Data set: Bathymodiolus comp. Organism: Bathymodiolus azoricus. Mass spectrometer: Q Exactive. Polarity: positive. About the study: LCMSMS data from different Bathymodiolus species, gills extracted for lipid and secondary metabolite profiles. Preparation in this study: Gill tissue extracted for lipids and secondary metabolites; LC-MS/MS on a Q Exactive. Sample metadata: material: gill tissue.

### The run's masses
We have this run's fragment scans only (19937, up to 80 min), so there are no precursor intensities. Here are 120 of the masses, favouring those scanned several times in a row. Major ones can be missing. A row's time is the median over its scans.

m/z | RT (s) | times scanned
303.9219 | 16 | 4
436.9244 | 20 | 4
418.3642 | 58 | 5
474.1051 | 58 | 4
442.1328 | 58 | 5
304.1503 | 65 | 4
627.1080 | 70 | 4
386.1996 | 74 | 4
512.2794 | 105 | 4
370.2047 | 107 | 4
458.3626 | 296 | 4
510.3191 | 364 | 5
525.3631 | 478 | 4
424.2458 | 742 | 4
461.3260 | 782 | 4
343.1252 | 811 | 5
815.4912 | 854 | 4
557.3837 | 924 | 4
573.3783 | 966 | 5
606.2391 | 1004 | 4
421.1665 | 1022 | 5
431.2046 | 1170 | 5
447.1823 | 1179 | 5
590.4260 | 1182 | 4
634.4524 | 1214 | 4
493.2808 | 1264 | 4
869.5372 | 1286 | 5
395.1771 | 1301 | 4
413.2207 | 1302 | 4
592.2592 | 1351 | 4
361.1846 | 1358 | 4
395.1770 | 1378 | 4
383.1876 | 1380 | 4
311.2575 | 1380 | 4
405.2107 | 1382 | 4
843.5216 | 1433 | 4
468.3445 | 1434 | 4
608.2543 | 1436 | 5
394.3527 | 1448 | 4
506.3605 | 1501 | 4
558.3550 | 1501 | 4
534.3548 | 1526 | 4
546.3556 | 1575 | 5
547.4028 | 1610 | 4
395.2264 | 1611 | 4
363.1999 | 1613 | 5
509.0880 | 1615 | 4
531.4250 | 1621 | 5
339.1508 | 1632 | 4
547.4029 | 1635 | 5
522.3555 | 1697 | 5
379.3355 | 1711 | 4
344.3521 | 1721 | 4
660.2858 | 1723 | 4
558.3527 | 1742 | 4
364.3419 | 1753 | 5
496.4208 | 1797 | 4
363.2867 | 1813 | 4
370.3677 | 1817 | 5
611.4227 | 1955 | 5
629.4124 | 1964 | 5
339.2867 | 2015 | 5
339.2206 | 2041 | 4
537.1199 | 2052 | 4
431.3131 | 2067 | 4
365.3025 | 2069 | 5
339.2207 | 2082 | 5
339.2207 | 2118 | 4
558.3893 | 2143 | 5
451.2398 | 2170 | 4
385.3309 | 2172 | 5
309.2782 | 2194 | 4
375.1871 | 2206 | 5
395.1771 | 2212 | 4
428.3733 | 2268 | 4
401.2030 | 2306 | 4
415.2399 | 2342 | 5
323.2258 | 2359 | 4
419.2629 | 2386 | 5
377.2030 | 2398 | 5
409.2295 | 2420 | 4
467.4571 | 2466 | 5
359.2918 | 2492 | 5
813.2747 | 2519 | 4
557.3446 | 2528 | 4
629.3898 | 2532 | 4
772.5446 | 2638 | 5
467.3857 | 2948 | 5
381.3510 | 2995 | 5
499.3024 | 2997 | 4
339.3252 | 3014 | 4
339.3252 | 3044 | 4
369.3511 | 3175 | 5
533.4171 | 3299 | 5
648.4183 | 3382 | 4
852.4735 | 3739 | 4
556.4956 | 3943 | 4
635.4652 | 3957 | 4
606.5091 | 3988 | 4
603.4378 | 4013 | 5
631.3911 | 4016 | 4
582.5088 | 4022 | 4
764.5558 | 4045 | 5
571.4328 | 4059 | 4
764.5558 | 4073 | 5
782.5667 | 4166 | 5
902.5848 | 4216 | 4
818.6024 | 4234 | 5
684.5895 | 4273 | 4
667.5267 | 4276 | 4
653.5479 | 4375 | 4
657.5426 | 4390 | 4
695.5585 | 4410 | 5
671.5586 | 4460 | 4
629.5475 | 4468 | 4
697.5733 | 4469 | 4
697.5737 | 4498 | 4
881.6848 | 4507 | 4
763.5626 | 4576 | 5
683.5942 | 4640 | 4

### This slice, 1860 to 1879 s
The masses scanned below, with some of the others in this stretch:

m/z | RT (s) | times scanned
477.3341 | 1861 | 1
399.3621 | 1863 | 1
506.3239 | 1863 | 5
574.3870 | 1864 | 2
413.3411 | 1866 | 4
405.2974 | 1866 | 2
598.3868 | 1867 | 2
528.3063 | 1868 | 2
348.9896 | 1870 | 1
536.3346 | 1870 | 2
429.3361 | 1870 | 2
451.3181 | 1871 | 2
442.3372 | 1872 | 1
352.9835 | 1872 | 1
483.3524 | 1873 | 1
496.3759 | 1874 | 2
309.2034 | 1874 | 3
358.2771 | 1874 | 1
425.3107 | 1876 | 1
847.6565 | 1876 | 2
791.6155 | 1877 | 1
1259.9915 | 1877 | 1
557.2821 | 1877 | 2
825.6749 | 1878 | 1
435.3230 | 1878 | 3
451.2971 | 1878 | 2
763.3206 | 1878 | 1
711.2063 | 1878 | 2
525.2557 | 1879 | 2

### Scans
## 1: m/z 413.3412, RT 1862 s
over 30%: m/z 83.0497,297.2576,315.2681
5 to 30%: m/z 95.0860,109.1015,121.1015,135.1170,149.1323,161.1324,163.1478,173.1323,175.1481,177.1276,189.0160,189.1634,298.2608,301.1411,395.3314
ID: Composition C28H45O2+; not identified further.
Peak assignments: 83.0497 C5H7O+ | 95.0860 C7H11+ | 109.1015 C8H13+ | 121.1015 C9H13+ | 135.1170 C10H15+ | 149.1323 C11H17+ | 161.1324 C12H17+ | 163.1478 C12H19+ | 173.1323 C13H17+ | 175.1481 C13H19+ | 177.1276 C12H17O+ | 189.1634 C14H21+ | 297.2576 C22H33+ (loss of C6H12O2) | 315.2681 C22H35O+ (loss of C6H10O) | 395.3314 C28H43O+ (loss of H2O)

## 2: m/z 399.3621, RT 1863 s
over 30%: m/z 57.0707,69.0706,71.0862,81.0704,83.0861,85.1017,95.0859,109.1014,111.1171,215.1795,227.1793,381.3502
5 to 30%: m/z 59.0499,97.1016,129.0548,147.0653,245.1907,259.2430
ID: Composition C28H47O+; not identified further.
Peak assignments: 57.0707 C4H9+ | 59.0499 C3H7O+ | 69.0706 C5H9+ | 71.0862 C5H11+ | 81.0704 C6H9+ | 83.0861 C6H11+ | 85.1017 C6H13+ | 95.0859 C7H11+ | 97.1016 C7H13+ | 109.1014 C8H13+ | 111.1171 C8H15+ | 215.1795 C16H23+ (loss of C12H24O) | 227.1793 C17H23+ (loss of C11H24O) | 245.1907 C17H25O+ (loss of C11H22) | 259.2430 C19H31+ (loss of C9H16O)

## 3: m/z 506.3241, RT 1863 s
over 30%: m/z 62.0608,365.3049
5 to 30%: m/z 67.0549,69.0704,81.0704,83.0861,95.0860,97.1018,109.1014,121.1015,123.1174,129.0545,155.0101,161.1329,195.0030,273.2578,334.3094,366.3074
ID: Fragments are those of a lysophosphatidylethanolamine. Mass fits LPE 20:2, C25H48NO7P, as [M+H]+.
Peak assignments: 62.0608 C2H8NO+ | 67.0549 C5H7+ | 69.0704 C5H9+ | 81.0704 C6H9+ | 83.0861 C6H11+ | 95.0860 C7H11+ | 97.1018 C7H13+ | 109.1014 C8H13+ | 121.1015 C9H13+ | 123.1174 C9H15+ | 129.0545 C6H9O3+ | 155.0101 C3H8O5P+ | 161.1329 C12H17+ | 273.2578 C20H33+ | 365.3049 C23H41O3+ (loss of C2H8NO4P)

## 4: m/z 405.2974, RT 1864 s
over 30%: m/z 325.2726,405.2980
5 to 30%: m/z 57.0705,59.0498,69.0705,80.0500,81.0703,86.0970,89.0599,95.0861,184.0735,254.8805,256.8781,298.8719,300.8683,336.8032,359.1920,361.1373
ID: Small ions: 95.0861 C7H11+, 89.0599 C4H9O2+, 86.0970 C5H12N+, 81.0703 C6H9+, 80.0500 C5H6N+, 69.0705 C5H9+, 59.0498 C3H7O+, 57.0705 C4H9+.

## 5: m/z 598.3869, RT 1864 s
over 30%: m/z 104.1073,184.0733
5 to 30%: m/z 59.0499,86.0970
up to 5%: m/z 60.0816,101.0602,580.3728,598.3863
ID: Lipid: LPC 24:5 (C32H56NO7P, [M+H]+).
Peak assignments: 59.0499 C3H7O+ | 60.0816 C3H10N+ | 86.0970 C5H12N+ | 104.1073 C5H14NO+ | 184.0733 C5H15NO4P+ | 598.3863 C32H57NO7P+ (precursor)

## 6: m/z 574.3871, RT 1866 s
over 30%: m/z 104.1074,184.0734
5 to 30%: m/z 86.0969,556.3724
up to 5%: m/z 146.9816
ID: C30H57NO7P+; most likely C30H56NO7P as [M+H]+. No structure assigned.
Peak assignments: 86.0969 C5H12N+ | 104.1074 C5H14NO+ | 184.0734 C5H15NO4P+

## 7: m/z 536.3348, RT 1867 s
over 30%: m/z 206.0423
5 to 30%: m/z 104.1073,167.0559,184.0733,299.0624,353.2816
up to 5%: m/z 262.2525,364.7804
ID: Tentative composition C26H51NO8P+. The call may need more than this one scan.
Peak assignments: 104.1073 C5H14NO+ | 184.0733 C5H15NO4P+ | 206.0423 C3H13NO7P+ | 353.2816 C18H42O4P+ (loss of C8H9NO4)

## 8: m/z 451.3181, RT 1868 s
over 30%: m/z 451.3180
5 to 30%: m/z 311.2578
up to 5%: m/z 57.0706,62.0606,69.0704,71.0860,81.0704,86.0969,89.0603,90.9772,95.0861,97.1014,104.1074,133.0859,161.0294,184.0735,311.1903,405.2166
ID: Composition C28H44NaO3+; not identified further. Another ion of the same compound would help confirm this.
Peak assignments: 57.0706 C4H9+ | 69.0704 C5H9+ | 71.0860 C5H11+ | 81.0704 C6H9+ | 95.0861 C7H11+ | 97.1014 C7H13+ | 311.2578 C19H35O3+ (loss of C9H9Na) | 451.3180 C28H44NaO3+ (precursor)

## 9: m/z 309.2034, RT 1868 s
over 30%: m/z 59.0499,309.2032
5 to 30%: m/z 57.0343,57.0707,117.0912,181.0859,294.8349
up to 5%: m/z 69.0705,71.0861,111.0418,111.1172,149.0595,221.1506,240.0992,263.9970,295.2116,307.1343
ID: [M+Na]+ of C16H30O4; best candidate, uncertain: 2,2,4-Trimethyl-1,3-pentadienol diisobutyrate, CC(C)C(=O)OCC(C)(C)C(OC(=O)C(C)C)C(C)C.
Possible structures for C16H30O4 [M+Na]+ (probability): 2,2,4-Trimethyl-1,3-pentadienol diisobutyrate, CC(C)C(=O)OCC(C)(C)C(OC(=O)C(C)C)C(C)C 51% | not listed 49%
Peak assignments: 57.0343 C3H5O+ | 57.0707 C4H9+ | 59.0499 C3H7O+ | 69.0705 C5H9+ | 71.0861 C5H11+ | 111.0418 C4H8NaO2+ (loss of C12H22O2) | 111.1172 C8H15+ (loss of C8H15NaO4) | 117.0912 C6H13O2+ (loss of C10H17NaO2) | 309.2032 C16H30NaO4+ (precursor)

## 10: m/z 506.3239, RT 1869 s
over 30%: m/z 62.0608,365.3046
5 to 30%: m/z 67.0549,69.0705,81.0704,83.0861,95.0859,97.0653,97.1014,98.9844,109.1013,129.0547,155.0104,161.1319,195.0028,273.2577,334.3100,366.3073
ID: lysophosphatidylethanolamine; LPE 20:2; C25H48NO7P; [M+H]+.
Peak assignments: 62.0608 C2H8NO+ | 67.0549 C5H7+ | 69.0705 C5H9+ | 81.0704 C6H9+ | 83.0861 C6H11+ | 95.0859 C7H11+ | 97.0653 C6H9O+ | 97.1014 C7H13+ | 98.9844 H4O4P+ | 109.1013 C8H13+ | 129.0547 C6H9O3+ | 155.0104 C3H8O5P+ | 273.2577 C20H33+

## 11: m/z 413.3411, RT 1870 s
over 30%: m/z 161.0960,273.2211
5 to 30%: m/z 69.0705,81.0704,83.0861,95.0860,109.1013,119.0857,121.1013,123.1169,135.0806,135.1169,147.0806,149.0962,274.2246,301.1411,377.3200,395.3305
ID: Composition C28H45O2+; not identified further.
Peak assignments: 69.0705 C5H9+ | 81.0704 C6H9+ | 83.0861 C6H11+ | 95.0860 C7H11+ | 109.1013 C8H13+ | 119.0857 C9H11+ | 121.1013 C9H13+ | 123.1169 C9H15+ | 135.0806 C9H11O+ | 135.1169 C10H15+ | 147.0806 C10H11O+ | 149.0962 C10H13O+ | 161.0960 C11H13O+ | 273.2211 C19H29O+ (loss of C9H16O) | 377.3200 C28H41+ (loss of 2 H2O) | 395.3305 C28H43O+ (loss of H2O)

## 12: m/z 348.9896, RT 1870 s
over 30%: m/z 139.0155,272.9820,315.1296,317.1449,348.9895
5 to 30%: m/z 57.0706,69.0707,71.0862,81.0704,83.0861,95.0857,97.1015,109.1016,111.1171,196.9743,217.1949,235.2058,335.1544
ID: [M+Na]+ of C9H18Cl3O4P; probably Tris(1-chloro-2-propyl)phosphate, CC(CCl)OP(=O)(OC(C)CCl)OC(C)CCl or a near isomer.
Possible structures for C9H18Cl3O4P [M+Na]+ (probability): Tris(1-chloro-2-propyl)phosphate, CC(CCl)OP(=O)(OC(C)CCl)OC(C)CCl 15% | Tris(3-chloropropyl) phosphate, O=P(OCCCCl)(OCCCCl)OCCCCl 4% | not listed 81%
Peak assignments: 57.0706 C4H9+ | 69.0707 C5H9+ | 71.0862 C5H11+ | 81.0704 C6H9+ | 83.0861 C6H11+ | 95.0857 C7H11+ | 97.1015 C7H13+ | 109.1016 C8H13+ | 111.1171 C8H15+ | 348.9895 C9H18Cl3NaO4P+ (precursor)

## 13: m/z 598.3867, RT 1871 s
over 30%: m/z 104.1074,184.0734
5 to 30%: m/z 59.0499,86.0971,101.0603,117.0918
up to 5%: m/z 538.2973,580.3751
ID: LPC 24:5, C32H56NO7P, [M+H]+; lysophosphatidylcholine by its class-specific fragments.
Peak assignments: 59.0499 C3H7O+ | 86.0971 C5H12N+ | 101.0603 C5H9O2+ | 104.1074 C5H14NO+ | 117.0918 C6H13O2+ | 184.0734 C5H15NO4P+

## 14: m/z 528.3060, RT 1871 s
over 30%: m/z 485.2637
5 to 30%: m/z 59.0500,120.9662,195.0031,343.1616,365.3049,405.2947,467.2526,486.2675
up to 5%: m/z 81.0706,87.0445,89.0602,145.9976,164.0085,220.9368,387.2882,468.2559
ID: A weak lead: LPE 20:2, C25H48NO7P, [M+Na]+.
Peak assignments: 59.0500 C3H7O+ | 145.9976 C2H6NNaO3P+ | 164.0085 C2H8NNaO4P+ | 195.0031 C3H9NaO6P+ | 387.2882 C23H40NaO3+ (loss of C2H8NO4P) | 485.2637 C23H43NaO7P+ (loss of C2H5N)

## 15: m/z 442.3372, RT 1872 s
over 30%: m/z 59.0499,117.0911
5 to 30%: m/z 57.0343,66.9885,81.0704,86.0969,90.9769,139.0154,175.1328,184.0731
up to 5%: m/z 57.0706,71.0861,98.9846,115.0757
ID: [M+NH4]+ of C21H44O8: PPG (7), CC(O)COC(C)COC(C)COC(C)COC(C)COC(C)COC(C)CO, or an isomer much like it.
Possible structures for C21H44O8 [M+NH4]+ (probability): PPG (7), CC(O)COC(C)COC(C)COC(C)COC(C)COC(C)COC(C)CO 33% | CC(O)COCC(C)OCC(C)OCC(C)OCC(C)OCC(C)OCC(C)O 6% | not listed 61%
Peak assignments: 57.0343 C3H5O+ | 57.0706 C4H9+ | 59.0499 C3H7O+ | 71.0861 C5H11+ | 81.0704 C6H9+ | 115.0757 C6H11O2+ | 117.0911 C6H13O2+ | 175.1328 C9H19O3+

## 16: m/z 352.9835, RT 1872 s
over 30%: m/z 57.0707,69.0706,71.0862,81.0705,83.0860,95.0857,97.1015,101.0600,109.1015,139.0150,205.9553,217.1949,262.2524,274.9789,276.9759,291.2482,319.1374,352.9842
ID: Small ions: 109.1015 C8H13+, 101.0600 C5H9O2+, 97.1015 C7H13+, 95.0857 C7H11+, 83.0860 C6H11+, 81.0705 C6H9+, 71.0862 C5H11+, 69.0706 C5H9+, 57.0707 C4H9+.

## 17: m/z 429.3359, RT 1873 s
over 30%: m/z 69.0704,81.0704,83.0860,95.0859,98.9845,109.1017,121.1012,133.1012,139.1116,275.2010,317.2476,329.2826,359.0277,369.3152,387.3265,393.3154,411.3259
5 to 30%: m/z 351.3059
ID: Composition C28H45O3+; not identified further.
Peak assignments: 69.0704 C5H9+ | 81.0704 C6H9+ | 83.0860 C6H11+ | 95.0859 C7H11+ | 109.1017 C8H13+ | 121.1012 C9H13+ | 133.1012 C10H13+ | 139.1116 C9H15O+ | 275.2010 C18H27O2+ (loss of C10H18O) | 317.2476 C21H33O2+ (loss of C7H12O) | 351.3059 C26H39+ (loss of C2H6O3) | 369.3152 C26H41O+ (loss of C2H4O2) | 387.3265 C26H43O2+ (loss of C2H2O) | 393.3154 C28H41O+ (loss of 2 H2O) | 411.3259 C28H43O2+ (loss of H2O)

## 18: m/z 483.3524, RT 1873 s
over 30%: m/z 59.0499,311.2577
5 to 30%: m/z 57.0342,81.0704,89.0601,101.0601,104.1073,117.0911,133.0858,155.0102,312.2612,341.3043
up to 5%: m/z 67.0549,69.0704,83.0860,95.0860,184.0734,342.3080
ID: [M+H]+ of C24H50O9; probably PPG (8), CC(O)COC(C)COC(C)COC(C)COC(C)COC(C)COC(C)COC(C)CO or a near isomer.
Possible structures for C24H50O9 [M+H]+ (probability): PPG (8), CC(O)COC(C)COC(C)COC(C)COC(C)COC(C)COC(C)COC(C)CO 21% | CC(O)COC(C)COC(C)COC(C)COCC(C)OCC(C)OCC(C)OCC(C)O 13% | not listed 66%
Peak assignments: 57.0342 C3H5O+ | 59.0499 C3H7O+ | 69.0704 C5H9+ | 81.0704 C6H9+ | 83.0860 C6H11+ | 89.0601 C4H9O2+ | 95.0860 C7H11+ | 101.0601 C5H9O2+ | 117.0911 C6H13O2+ | 133.0858 C6H13O3+

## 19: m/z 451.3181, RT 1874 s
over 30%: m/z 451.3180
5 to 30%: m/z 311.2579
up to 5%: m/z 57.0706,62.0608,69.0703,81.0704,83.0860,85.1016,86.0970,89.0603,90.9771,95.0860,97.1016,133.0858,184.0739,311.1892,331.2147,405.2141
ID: Small ions: 97.1016 C7H13+, 95.0860 C7H11+, 89.0603 C4H9O2+, 86.0970 C5H12N+, 85.1016 C6H13+, 83.0860 C6H11+, 81.0704 C6H9+, 69.0703 C5H9+, 62.0608 C2H8NO+, 57.0706 C4H9+. Tentative formulas, best first: C25H43N2O5+ 0.10.

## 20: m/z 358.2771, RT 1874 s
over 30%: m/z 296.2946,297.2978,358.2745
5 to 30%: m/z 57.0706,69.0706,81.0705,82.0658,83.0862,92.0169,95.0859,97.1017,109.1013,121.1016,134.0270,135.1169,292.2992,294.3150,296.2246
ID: Small ions: 135.1169 C10H15+, 121.1016 C9H13+, 109.1013 C8H13+, 97.1017 C7H13+, 95.0859 C7H11+, 83.0862 C6H11+, 82.0658 C5H8N+, 81.0705 C6H9+, 69.0706 C5H9+, 57.0706 C4H9+.

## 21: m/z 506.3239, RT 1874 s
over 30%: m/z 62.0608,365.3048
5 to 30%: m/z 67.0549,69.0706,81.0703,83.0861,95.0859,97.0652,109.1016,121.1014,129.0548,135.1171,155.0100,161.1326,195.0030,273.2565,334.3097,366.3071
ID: LPE 20:2, C25H48NO7P, [M+H]+; lysophosphatidylethanolamine by its class-specific fragments.
Peak assignments: 62.0608 C2H8NO+ | 67.0549 C5H7+ | 69.0706 C5H9+ | 81.0703 C6H9+ | 83.0861 C6H11+ | 95.0859 C7H11+ | 97.0652 C6H9O+ | 109.1016 C8H13+ | 121.1014 C9H13+ | 129.0548 C6H9O3+ | 135.1171 C10H15+ | 155.0100 C3H8O5P+ | 161.1326 C12H17+ | 365.3048 C23H41O3+ (loss of C2H8NO4P)

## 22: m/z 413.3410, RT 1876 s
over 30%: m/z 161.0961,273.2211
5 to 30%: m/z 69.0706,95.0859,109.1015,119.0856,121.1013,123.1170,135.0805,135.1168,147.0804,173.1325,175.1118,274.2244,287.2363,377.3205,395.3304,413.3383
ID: Composition C28H45O2+; not identified further.
Peak assignments: 69.0706 C5H9+ | 95.0859 C7H11+ | 109.1015 C8H13+ | 119.0856 C9H11+ | 121.1013 C9H13+ | 123.1170 C9H15+ | 135.0805 C9H11O+ | 135.1168 C10H15+ | 147.0804 C10H11O+ | 161.0961 C11H13O+ | 173.1325 C13H17+ | 175.1118 C12H15O+ | 273.2211 C19H29O+ (loss of C9H16O) | 377.3205 C28H41+ (loss of 2 H2O) | 413.3383 C28H45O2+ (precursor)

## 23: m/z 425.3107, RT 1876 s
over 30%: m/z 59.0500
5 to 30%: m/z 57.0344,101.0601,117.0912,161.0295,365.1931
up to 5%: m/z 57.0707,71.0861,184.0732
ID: [M+H]+ of C21H44O8: PPG (7), CC(O)COC(C)COC(C)COC(C)COC(C)COC(C)COC(C)CO, or an isomer much like it.
Possible structures for C21H44O8 [M+H]+ (probability): PPG (7), CC(O)COC(C)COC(C)COC(C)COC(C)COC(C)COC(C)CO 27% | CC(O)COCC(C)OCC(C)OCC(C)OCC(C)OCC(C)OCC(C)O 6% | not listed 67%
Peak assignments: 57.0344 C3H5O+ | 57.0707 C4H9+ | 59.0500 C3H7O+ | 101.0601 C5H9O2+ | 117.0912 C6H13O2+

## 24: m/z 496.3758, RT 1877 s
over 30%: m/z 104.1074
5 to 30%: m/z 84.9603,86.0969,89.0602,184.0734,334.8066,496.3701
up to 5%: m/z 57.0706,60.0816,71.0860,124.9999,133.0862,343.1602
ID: Likely the lipid LPC O-17:0 (C25H54NO6P, [M+H]+).
Peak assignments: 86.0969 C5H12N+ | 104.1074 C5H14NO+ | 184.0734 C5H15NO4P+

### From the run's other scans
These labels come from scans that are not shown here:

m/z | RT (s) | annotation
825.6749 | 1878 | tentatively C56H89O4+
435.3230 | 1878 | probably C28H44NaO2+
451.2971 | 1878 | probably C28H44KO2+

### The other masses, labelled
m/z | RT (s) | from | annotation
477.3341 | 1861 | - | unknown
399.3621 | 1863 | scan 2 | C28H47O+
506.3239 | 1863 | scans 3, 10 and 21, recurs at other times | LPE 20:2, C25H48NO7P [M+H]+ (perhaps background, or a peak's tail)
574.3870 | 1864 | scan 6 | probably C30H56NO7P [M+H]+
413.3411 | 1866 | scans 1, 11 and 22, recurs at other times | C28H45O2+ (perhaps background, or a peak's tail)
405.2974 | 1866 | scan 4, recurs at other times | unknown (perhaps background, or a peak's tail)
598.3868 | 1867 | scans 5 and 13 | LPC 24:5, C32H56NO7P [M+H]+
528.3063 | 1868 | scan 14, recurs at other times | tentatively LPE 20:2, C25H48NO7P [M+Na]+ (perhaps background, or a peak's tail)
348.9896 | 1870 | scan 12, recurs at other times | likely Tris(1-chloro-2-propyl)phosphate or an isomer, C9H18Cl3O4P [M+Na]+, usually a lab contaminant (perhaps background, or a peak's tail)
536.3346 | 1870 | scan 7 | tentatively C26H51NO8P+
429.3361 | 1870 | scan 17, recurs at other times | C28H45O3+ (perhaps background, or a peak's tail)
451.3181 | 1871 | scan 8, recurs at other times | probably C28H44NaO3+ (perhaps background, or a peak's tail)
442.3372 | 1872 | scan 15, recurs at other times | PPG (7) or an isomer, C21H44O8 [M+NH4]+, usually a lab contaminant (perhaps background, or a peak's tail)
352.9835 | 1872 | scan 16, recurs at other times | unknown (perhaps background, or a peak's tail)
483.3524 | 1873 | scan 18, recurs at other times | likely PPG (8) or an isomer, C24H50O9 [M+H]+, usually a lab contaminant (perhaps background, or a peak's tail)
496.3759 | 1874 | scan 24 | likely LPC O-17:0, C25H54NO6P [M+H]+
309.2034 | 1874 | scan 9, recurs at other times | tentatively 2,2,4-Trimethyl-1,3-pentadienol diisobutyrate, C16H30O4 [M+Na]+, usually a lab contaminant (perhaps background, or a peak's tail)
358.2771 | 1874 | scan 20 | unknown
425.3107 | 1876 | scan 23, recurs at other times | PPG (7) or an isomer, C21H44O8 [M+H]+, usually a lab contaminant (perhaps background, or a peak's tail)
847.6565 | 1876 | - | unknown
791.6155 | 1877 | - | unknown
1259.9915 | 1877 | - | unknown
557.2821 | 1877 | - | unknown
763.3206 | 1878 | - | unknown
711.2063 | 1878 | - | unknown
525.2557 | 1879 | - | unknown